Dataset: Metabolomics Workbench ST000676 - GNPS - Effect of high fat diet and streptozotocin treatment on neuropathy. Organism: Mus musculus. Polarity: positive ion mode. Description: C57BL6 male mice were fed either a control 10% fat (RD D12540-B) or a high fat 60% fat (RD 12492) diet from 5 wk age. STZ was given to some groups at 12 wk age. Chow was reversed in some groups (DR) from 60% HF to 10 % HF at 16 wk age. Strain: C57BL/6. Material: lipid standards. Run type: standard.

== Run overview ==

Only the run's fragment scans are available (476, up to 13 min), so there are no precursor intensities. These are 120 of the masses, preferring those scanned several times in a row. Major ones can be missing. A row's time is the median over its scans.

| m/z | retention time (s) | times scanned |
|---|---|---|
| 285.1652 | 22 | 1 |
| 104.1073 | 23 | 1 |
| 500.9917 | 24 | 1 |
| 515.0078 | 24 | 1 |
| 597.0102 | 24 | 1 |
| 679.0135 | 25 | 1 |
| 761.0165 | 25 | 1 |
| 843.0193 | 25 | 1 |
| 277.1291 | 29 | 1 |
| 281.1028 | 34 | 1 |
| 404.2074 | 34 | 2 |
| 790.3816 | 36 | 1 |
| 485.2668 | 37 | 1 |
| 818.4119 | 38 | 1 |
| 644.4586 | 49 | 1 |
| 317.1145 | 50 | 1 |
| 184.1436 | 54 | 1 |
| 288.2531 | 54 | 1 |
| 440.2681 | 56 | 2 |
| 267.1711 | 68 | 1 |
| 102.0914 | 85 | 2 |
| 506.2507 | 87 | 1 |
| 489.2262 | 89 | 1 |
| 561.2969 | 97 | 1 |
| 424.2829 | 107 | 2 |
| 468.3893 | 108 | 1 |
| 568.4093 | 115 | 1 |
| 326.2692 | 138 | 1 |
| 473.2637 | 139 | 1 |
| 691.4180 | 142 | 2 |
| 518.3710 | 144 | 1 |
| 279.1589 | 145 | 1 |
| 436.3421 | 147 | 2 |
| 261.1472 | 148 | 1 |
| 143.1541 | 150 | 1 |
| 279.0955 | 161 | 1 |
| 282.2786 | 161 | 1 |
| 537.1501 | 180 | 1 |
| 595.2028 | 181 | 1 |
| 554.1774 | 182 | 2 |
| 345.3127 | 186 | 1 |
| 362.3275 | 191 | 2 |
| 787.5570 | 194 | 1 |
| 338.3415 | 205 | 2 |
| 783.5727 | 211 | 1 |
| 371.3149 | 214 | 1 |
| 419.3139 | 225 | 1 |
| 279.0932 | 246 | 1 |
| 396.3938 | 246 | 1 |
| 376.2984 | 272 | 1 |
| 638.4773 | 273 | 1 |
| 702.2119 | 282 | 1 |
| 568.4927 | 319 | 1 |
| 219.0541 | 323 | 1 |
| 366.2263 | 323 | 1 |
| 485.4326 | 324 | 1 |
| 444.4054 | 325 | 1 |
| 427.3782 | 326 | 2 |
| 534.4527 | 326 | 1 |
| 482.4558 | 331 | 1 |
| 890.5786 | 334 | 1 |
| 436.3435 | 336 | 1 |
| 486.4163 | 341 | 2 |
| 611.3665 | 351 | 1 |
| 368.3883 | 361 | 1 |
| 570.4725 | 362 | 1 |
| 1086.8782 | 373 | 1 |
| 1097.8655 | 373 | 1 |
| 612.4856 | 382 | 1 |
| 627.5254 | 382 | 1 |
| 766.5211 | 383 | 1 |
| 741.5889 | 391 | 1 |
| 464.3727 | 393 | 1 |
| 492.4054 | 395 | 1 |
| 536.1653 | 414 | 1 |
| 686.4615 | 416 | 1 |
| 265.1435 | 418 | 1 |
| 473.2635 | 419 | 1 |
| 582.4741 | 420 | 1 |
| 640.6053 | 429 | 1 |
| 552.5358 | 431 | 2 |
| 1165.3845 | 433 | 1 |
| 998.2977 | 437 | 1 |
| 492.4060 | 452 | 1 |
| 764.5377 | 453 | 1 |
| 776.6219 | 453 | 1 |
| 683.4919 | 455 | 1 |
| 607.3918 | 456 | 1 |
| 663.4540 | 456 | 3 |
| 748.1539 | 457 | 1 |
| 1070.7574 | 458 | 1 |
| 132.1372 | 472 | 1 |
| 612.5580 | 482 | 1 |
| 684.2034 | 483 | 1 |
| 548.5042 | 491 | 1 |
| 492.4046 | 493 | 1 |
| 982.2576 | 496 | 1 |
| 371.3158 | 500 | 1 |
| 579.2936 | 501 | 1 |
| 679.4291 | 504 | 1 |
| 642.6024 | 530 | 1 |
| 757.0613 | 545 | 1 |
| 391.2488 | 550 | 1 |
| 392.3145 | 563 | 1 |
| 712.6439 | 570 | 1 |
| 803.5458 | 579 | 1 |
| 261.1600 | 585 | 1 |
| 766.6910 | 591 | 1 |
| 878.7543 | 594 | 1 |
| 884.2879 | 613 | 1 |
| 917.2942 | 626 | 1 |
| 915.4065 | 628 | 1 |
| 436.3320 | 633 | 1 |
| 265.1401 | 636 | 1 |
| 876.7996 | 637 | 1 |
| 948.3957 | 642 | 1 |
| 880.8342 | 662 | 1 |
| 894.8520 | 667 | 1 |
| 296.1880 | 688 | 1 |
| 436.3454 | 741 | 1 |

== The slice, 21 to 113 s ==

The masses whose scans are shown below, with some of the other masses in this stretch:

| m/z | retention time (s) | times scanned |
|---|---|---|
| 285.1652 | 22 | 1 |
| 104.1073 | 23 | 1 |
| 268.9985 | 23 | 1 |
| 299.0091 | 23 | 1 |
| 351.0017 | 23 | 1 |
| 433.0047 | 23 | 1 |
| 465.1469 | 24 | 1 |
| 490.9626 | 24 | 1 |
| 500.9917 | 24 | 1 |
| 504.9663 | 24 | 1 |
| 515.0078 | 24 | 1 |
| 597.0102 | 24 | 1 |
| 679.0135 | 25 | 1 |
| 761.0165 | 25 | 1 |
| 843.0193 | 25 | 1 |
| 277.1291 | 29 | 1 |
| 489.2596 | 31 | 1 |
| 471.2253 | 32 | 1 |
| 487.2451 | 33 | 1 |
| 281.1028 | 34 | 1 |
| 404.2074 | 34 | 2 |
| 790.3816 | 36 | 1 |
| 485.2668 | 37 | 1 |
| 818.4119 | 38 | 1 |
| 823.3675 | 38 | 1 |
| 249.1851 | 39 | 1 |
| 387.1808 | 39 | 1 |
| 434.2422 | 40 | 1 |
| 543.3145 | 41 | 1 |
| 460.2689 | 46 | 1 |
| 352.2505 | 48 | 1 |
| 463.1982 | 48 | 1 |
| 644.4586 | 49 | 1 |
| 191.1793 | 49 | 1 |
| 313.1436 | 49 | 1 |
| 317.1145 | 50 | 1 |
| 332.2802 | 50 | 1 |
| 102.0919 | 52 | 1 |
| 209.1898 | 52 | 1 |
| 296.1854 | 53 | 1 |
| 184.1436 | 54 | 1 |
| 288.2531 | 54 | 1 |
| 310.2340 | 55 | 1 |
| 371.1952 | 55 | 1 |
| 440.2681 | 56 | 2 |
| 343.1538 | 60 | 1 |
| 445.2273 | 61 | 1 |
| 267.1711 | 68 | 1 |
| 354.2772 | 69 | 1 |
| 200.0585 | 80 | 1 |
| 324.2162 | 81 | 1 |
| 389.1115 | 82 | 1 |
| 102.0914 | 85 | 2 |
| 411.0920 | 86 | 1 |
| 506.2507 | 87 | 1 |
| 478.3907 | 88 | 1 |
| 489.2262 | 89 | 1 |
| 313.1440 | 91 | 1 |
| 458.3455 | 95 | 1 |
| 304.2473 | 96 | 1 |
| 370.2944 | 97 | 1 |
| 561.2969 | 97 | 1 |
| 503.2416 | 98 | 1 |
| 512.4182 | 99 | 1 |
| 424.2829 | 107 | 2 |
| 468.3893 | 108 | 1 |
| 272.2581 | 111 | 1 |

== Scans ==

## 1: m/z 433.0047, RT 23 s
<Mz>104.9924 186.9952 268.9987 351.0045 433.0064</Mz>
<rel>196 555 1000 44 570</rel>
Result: Reads as salt cluster ion (C10H15O10Na6+). Confidence 0.83.

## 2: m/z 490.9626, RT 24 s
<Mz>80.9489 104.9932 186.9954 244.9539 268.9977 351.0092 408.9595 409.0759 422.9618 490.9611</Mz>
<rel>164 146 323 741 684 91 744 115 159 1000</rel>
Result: Reads as salt cluster ion (C10H15O10ClNa7+). Confidence 0.64.

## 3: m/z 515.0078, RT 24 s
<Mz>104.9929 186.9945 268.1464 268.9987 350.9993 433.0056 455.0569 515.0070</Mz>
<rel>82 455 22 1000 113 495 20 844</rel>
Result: Reads as salt cluster ion (C12H18O12Na7+). Confidence 0.92.

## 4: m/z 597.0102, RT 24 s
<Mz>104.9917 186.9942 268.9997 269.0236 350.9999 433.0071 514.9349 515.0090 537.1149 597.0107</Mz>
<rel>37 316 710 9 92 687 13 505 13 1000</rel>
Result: Reads as salt cluster ion (C14H21O14Na8+). Confidence 0.87.

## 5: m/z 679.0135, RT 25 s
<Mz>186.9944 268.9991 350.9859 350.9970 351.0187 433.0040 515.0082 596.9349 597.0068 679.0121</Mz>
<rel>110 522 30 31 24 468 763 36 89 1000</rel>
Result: Reads as salt cluster ion (C16H24O16Na9+). Confidence 0.87.

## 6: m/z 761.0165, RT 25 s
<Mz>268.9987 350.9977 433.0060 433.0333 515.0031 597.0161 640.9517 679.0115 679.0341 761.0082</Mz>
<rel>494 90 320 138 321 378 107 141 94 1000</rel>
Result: Reads as salt cluster ion (C18H27O18Na10+). Confidence 0.86.

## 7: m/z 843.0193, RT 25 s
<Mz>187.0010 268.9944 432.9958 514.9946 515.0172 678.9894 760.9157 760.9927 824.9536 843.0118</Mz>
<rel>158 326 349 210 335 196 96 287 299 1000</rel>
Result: Reads as salt cluster ion (C20H30O20Na11+). A better scan would help confirm this. Confidence 0.81.

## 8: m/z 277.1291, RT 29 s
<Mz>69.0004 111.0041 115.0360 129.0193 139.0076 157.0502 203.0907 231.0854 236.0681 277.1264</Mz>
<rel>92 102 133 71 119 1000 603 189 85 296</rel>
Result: Tentatively Triethyl citrate, CCOC(=O)CC(O)(CC(=O)OCC)C(=O)OCC (C12H20O7, [M+H]+). Confidence 0.65. Likely class: Carboxylic acids and derivatives. A better scan would help confirm this.
Structure candidates for C12H20O7 [M+H]+, most likely first:
- Triethyl citrate, CCOC(=O)CC(O)(CC(=O)OCC)C(=O)OCC, p=0.65
- CCOC(=O)C1OC(C)(OCC)OC1C(=O)OCC, p=0.04
- diethyl 3-hydroxy-3-(2-methoxyacetyl)pentanedioate, CCOC(=O)CC(O)(CC(=O)OCC)C(=O)COC, p=0.03
- something else, p=0.28

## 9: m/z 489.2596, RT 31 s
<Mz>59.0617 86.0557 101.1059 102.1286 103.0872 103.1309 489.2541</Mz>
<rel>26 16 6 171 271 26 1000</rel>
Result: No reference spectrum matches. No formula scored well. Fragments with one fitting formula: 103.0872 C4H11N2O+, 102.1286 C6H16N+.

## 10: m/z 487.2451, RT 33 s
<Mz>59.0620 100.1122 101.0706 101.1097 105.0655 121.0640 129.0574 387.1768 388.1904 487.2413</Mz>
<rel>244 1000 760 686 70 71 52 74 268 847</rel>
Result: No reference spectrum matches. No formula scored well. Fragments with one fitting formula: 101.0706 C4H9N2O+, 100.1122 C6H14N+.

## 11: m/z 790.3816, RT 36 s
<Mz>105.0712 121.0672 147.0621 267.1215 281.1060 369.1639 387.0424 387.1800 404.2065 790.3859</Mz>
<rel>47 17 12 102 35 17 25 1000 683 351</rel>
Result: Ion C44H56NO12+, likely [2M+NH4]+ of C22H26O6; structure open. Another ion of the same compound would help confirm this. Confidence 0.75.

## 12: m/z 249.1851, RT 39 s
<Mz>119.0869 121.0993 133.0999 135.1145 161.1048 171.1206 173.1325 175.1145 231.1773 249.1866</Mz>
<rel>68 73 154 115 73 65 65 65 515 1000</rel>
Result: Ion C16H25O2+, likely [M+H]+ of C16H24O2; structure open.

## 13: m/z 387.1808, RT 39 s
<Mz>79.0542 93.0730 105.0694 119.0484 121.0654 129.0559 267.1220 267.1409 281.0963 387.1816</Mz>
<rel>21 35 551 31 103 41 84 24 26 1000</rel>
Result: Appears at about the same time as scan 11, and together they fit one molecule, C22H26O6, as [2M+NH4]+ there and [M+H]+ here. That would make the ion C22H27O6+.
Structure candidates for C22H26O6 [M+H]+, most likely first:
- Cc1ccc(C2OC3COC(c4ccc(C)cc4)OC3C(C(O)CO)O2)cc1, p=0.51
- Cc1ccc(C2OCC(C3OC(c4ccc(C)cc4)OC3C(O)CO)O2)cc1, p=0.05
- Cc1ccc(C2OCC(C(O)C(O)C3COC(c4ccc(C)cc4)O3)O2)cc1, p=0.04
- something else, p=0.40

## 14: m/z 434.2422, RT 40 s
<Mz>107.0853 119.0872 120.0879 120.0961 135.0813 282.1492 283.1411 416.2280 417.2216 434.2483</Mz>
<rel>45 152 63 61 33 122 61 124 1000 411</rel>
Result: Ion formula probably C26H32N3O3+. A better scan would help confirm this.

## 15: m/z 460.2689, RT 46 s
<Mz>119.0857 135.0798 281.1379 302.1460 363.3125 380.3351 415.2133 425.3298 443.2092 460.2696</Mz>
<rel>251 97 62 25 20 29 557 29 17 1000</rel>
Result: Assigned ions: 415.2133 C24H31O6+, 281.1379 C15H21O5+, 135.0798 C9H11O+, 119.0857 C9H11+. Ion formula probably C26H38NO6+. Confidence 0.59.

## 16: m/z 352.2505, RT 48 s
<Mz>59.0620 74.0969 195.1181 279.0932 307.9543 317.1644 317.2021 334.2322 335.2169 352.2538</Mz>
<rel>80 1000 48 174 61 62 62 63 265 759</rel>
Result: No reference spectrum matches. Tentative formulas, best first: C20H34NO4+ 0.08. Fragments with one fitting formula: 74.0969 C4H12N+.

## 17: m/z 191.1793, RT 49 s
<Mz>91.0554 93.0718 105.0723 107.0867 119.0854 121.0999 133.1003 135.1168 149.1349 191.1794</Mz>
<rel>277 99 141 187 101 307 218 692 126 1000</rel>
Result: Composition C14H23+; not identified further. A better scan would help confirm this. Confidence 0.95.

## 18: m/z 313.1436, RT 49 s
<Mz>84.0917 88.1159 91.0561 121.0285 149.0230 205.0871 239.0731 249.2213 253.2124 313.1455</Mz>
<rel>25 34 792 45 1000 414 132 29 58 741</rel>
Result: Ion formula probably C19H21O4+. May be an in-source fragment. Confidence 0.77.

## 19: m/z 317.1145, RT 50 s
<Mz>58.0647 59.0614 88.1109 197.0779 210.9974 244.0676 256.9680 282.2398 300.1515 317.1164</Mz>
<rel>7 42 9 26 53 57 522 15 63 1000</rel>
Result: Composition C16H22KO4+; not identified further. Another ion of the same compound would help confirm this.

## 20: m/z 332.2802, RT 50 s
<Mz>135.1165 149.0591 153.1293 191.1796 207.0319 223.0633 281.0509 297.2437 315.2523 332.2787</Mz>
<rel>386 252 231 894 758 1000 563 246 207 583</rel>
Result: Reads as metal adduct ion. Confidence 0.95.

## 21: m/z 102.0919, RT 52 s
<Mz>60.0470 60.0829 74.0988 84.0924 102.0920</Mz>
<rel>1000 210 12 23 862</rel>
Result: Ion formula probably C5H12NO+.

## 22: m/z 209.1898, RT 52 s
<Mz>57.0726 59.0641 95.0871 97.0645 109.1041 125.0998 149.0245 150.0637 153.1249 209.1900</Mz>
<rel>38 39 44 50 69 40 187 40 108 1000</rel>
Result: Ion formula probably C14H25O+.

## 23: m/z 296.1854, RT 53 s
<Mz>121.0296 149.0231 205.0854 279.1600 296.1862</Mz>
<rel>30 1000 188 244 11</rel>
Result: Fragment formulas: 279.1600 C16H23O4+, 149.0231 C8H5O3+. [M+NH4]+ of C16H22O4; probably Dibutyl phthalate, CCCCOC(=O)c1ccccc1C(=O)OCCCC or a near isomer. Confidence 0.90. Likely class: Benzene and substituted derivatives.
Structure candidates for C16H22O4 [M+NH4]+, most likely first:
- Dibutyl phthalate, CCCCOC(=O)c1ccccc1C(=O)OCCCC, p=0.45
- Diisobutyl phthalate, CC(C)COC(=O)c1ccccc1C(=O)OCC(C)C, p=0.03
- something else, p=0.52

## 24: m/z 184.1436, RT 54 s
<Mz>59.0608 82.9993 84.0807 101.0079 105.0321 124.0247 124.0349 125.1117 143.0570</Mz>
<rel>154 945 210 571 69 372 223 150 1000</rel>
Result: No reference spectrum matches. No formula scored well. Fragments with one fitting formula: 84.0807 C5H10N+, 59.0608 C2H7N2+. Possible markers: 84.0807 (lysine or pipecolate immonium).

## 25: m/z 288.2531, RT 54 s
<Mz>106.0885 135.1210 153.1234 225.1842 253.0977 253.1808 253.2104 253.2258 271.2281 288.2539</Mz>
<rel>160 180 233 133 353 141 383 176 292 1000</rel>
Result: Assigned ions: 271.2281 C16H31O3+, 225.1842 C14H25O2+. Ion formula probably C16H34NO3+.

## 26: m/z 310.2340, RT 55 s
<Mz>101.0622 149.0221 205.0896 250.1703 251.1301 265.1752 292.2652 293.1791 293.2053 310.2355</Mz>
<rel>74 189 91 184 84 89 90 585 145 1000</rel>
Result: Ion formula probably C16H33NNaO3+. Another ion of the same compound would help confirm this.

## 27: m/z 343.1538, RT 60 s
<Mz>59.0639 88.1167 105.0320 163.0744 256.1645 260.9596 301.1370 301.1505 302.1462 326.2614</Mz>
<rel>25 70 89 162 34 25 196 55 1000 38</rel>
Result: Composition C20H23O5+; not identified further. A better scan would help confirm this. Much of the strong signal is not assigned to this ion.

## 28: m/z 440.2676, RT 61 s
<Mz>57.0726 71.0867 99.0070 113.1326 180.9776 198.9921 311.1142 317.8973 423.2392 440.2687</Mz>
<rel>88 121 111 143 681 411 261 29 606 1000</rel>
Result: Assigned ions: 423.2392 C20H39O7S+, 311.1142 C12H23O7S+. Composition C20H42NO7S+; not identified further.

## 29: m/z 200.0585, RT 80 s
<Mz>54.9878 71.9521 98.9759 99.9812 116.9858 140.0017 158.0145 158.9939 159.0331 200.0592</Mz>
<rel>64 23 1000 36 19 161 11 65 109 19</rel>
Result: Reads as calcium adduct ion (CaC7H14NO3+). Confidence 0.58.

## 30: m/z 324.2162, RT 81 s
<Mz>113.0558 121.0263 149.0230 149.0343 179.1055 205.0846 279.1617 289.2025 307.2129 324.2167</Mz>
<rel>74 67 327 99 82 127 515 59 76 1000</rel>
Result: Composition C18H30NO4+; not identified further. A better scan would help confirm this.

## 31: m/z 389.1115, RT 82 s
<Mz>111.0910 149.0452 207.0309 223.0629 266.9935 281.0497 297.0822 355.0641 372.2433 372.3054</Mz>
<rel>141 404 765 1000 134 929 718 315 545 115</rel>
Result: Reads as siloxane background ion. Confidence 0.95.

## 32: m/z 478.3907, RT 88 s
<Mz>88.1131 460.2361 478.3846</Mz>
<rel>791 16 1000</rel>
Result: Ion formula probably C29H52NO4+. Confidence 0.72. Likely class: Steroids and steroid derivatives.

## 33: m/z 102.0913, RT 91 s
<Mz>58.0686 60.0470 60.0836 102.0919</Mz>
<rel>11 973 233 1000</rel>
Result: Ion formula probably C5H12NO+.

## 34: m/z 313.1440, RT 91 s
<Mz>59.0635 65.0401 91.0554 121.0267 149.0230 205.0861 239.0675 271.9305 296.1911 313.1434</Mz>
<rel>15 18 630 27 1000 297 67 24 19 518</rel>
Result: [M+H]+ of C19H20O4; probably Benzyl butyl phthalate, CCCCOC(=O)c1ccccc1C(=O)OCc1ccccc1 or a near isomer. A better scan would help confirm this. Confidence 0.85.

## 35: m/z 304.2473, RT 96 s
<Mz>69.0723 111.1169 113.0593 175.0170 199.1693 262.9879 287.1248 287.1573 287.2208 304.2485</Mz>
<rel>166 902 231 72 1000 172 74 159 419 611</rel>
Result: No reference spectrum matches. Tentative formulas, best first: C16H34NO4+ 0.87. Mass differences fit NH3 to 287.2208. Fragments with one fitting formula: 111.1169 C8H15+.

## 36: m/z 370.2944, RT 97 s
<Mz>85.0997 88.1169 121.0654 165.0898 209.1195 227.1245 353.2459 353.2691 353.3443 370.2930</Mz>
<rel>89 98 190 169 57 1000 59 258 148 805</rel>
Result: Composition C21H40NO4+; not identified further. A better scan would help confirm this.

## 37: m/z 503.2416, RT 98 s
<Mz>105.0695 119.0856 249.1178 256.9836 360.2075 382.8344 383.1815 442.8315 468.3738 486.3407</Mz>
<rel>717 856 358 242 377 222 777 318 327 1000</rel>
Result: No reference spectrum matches. No formula scored well. Fragments with one fitting formula: 119.0856 C9H11+, 105.0695 C8H9+.

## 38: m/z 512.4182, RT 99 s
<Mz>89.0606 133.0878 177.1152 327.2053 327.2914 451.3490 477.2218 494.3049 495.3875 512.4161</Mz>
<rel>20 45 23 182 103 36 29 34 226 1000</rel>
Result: Ion formula probably C26H58NO8+. A better scan would help confirm this.

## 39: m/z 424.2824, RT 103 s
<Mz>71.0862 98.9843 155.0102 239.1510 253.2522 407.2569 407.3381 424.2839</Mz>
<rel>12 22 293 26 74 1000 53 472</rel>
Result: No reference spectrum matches. Tentative formulas, best first: C20H43NO6P+ 0.66; C25H39NNaO3+ 0.19. If C20H43NO6P+: fragment formulas: 407.2569 C20H40O6P+, 253.2522 C17H33O+, 155.0102 C3H8O5P+. Mass differences fit NH3 to 407.2569.

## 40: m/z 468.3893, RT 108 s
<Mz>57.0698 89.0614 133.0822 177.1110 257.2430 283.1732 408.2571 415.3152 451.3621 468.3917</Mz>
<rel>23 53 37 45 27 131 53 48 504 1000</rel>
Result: [M+NH4]+ of C24H50O7; a weak lead is Hexaethylene glycol monododecyl ether, CCCCCCCCCCCCOCCOCCOCCOCCOCCOCCO or something close to it. Confidence 0.64. Likely class: Organooxygen compounds. A better scan would help confirm this.

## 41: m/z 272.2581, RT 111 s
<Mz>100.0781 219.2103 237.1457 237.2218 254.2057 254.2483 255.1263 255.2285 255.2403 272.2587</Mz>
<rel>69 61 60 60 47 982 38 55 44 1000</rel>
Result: Ion formula probably C16H34NO2+. A better scan would help confirm this. Confidence 0.81.
Structure candidates for C16H30O2 [M+NH4]+, most likely first:
- 5-Dodecyldihydro-2(3H)-furanone, CCCCCCCCCCCCC1CCC(=O)O1, p=0.07
- 5-hexadecanolide, CCCCCCCCCCCC1CCCC(=O)O1, p=0.06
- something else, p=0.87

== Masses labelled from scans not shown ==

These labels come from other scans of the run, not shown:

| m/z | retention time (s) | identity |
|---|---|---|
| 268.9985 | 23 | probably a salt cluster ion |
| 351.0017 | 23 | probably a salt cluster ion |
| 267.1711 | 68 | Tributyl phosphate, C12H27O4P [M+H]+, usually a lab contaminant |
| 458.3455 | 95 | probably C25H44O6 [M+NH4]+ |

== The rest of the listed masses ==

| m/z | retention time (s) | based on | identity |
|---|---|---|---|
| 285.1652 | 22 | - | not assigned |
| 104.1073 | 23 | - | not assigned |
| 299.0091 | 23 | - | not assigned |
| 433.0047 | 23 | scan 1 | probably a salt cluster ion |
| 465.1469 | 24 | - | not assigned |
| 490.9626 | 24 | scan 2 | probably a salt cluster ion |
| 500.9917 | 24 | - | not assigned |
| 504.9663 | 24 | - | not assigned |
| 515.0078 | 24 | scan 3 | probably a salt cluster ion |
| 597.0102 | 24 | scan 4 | probably a salt cluster ion |
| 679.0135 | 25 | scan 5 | probably a salt cluster ion |
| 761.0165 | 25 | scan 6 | probably a salt cluster ion |
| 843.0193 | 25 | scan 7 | probably a salt cluster ion |
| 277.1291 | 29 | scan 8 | tentatively Triethyl citrate, C12H20O7 [M+H]+, usually a lab contaminant |
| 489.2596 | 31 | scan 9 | not assigned |
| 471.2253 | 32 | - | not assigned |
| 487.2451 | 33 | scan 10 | not assigned |
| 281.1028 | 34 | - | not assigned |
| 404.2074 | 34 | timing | probably [M+NH4]+ of the molecule that gives 387.1808 (C22H26O6) |
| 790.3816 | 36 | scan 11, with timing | probably [2M+NH4]+ of the molecule that gives 387.1808 (C22H26O6) |
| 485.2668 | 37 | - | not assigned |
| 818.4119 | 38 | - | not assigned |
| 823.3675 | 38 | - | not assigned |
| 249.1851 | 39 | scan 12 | probably C16H24O2 [M+H]+ |
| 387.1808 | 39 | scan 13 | probably C22H26O6 [M+H]+ |
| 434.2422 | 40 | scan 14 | tentatively C26H32N3O3+ |
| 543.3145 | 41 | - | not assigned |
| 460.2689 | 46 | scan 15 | tentatively C26H38NO6+ |
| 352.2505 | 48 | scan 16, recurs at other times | not assigned (perhaps background, or a peak's tail) |
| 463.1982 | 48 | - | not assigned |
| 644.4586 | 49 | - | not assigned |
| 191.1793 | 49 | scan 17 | probably C14H23+ |
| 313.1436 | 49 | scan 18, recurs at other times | tentatively C19H21O4+ (perhaps background, or a peak's tail) |
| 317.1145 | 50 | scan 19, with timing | probably [M+K]+ of the molecule that gives 296.1854 (likely Dibutyl phthalate or an isomer), usually a lab contaminant |
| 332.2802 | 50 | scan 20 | probably a metal adduct ion |
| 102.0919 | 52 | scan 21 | tentatively C5H12NO+ |
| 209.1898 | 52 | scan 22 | tentatively C14H25O+ |
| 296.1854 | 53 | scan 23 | likely Dibutyl phthalate or an isomer, C16H22O4 [M+NH4]+, usually a lab contaminant |
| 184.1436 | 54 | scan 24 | not assigned |
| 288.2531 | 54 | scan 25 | tentatively C16H34NO3+ |
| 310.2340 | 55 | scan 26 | tentatively C16H33NNaO3+ |
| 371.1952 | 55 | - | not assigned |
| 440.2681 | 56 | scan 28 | probably C20H42NO7S+ |
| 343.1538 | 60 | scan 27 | probably C20H23O5+ (the spectrum may be mixed) |
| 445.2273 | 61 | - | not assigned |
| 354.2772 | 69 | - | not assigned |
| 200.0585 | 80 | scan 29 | probably a calcium adduct ion |
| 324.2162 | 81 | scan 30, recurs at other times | probably C18H30NO4+ (perhaps background, or a peak's tail) |
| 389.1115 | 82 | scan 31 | probably a siloxane background ion |
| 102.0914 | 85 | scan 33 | tentatively C5H12NO+ |
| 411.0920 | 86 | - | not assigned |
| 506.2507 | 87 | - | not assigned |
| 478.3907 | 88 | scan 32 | tentatively C29H52NO4+ |
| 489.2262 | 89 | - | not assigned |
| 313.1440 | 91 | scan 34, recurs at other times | likely Benzyl butyl phthalate or an isomer, C19H20O4 [M+H]+, usually a lab contaminant (perhaps background, or a peak's tail) |
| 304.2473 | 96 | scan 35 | not assigned |
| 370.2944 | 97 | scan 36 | probably C21H40NO4+ |
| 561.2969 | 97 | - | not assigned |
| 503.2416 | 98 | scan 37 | not assigned |
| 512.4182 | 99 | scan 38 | tentatively C26H58NO8+ |
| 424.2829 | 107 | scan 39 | not assigned |
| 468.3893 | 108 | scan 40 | tentatively Hexaethylene glycol monododecyl ether or an isomer, C24H50O7 [M+NH4]+, usually a lab contaminant |
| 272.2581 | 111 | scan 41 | tentatively C16H34NO2+ |

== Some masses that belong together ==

- At 39 s, 3 masses probably come from one molecule, C22H26O6: 387.1808 [M+H]+, 404.2074 [M+NH4]+ and 790.3816 [2M+NH4]+.
- At 53 s, 2 masses probably come from one molecule, likely Dibutyl phthalate or an isomer (C16H22O4), usually a lab contaminant: 296.1854 [M+NH4]+ and 317.1145 [M+K]+.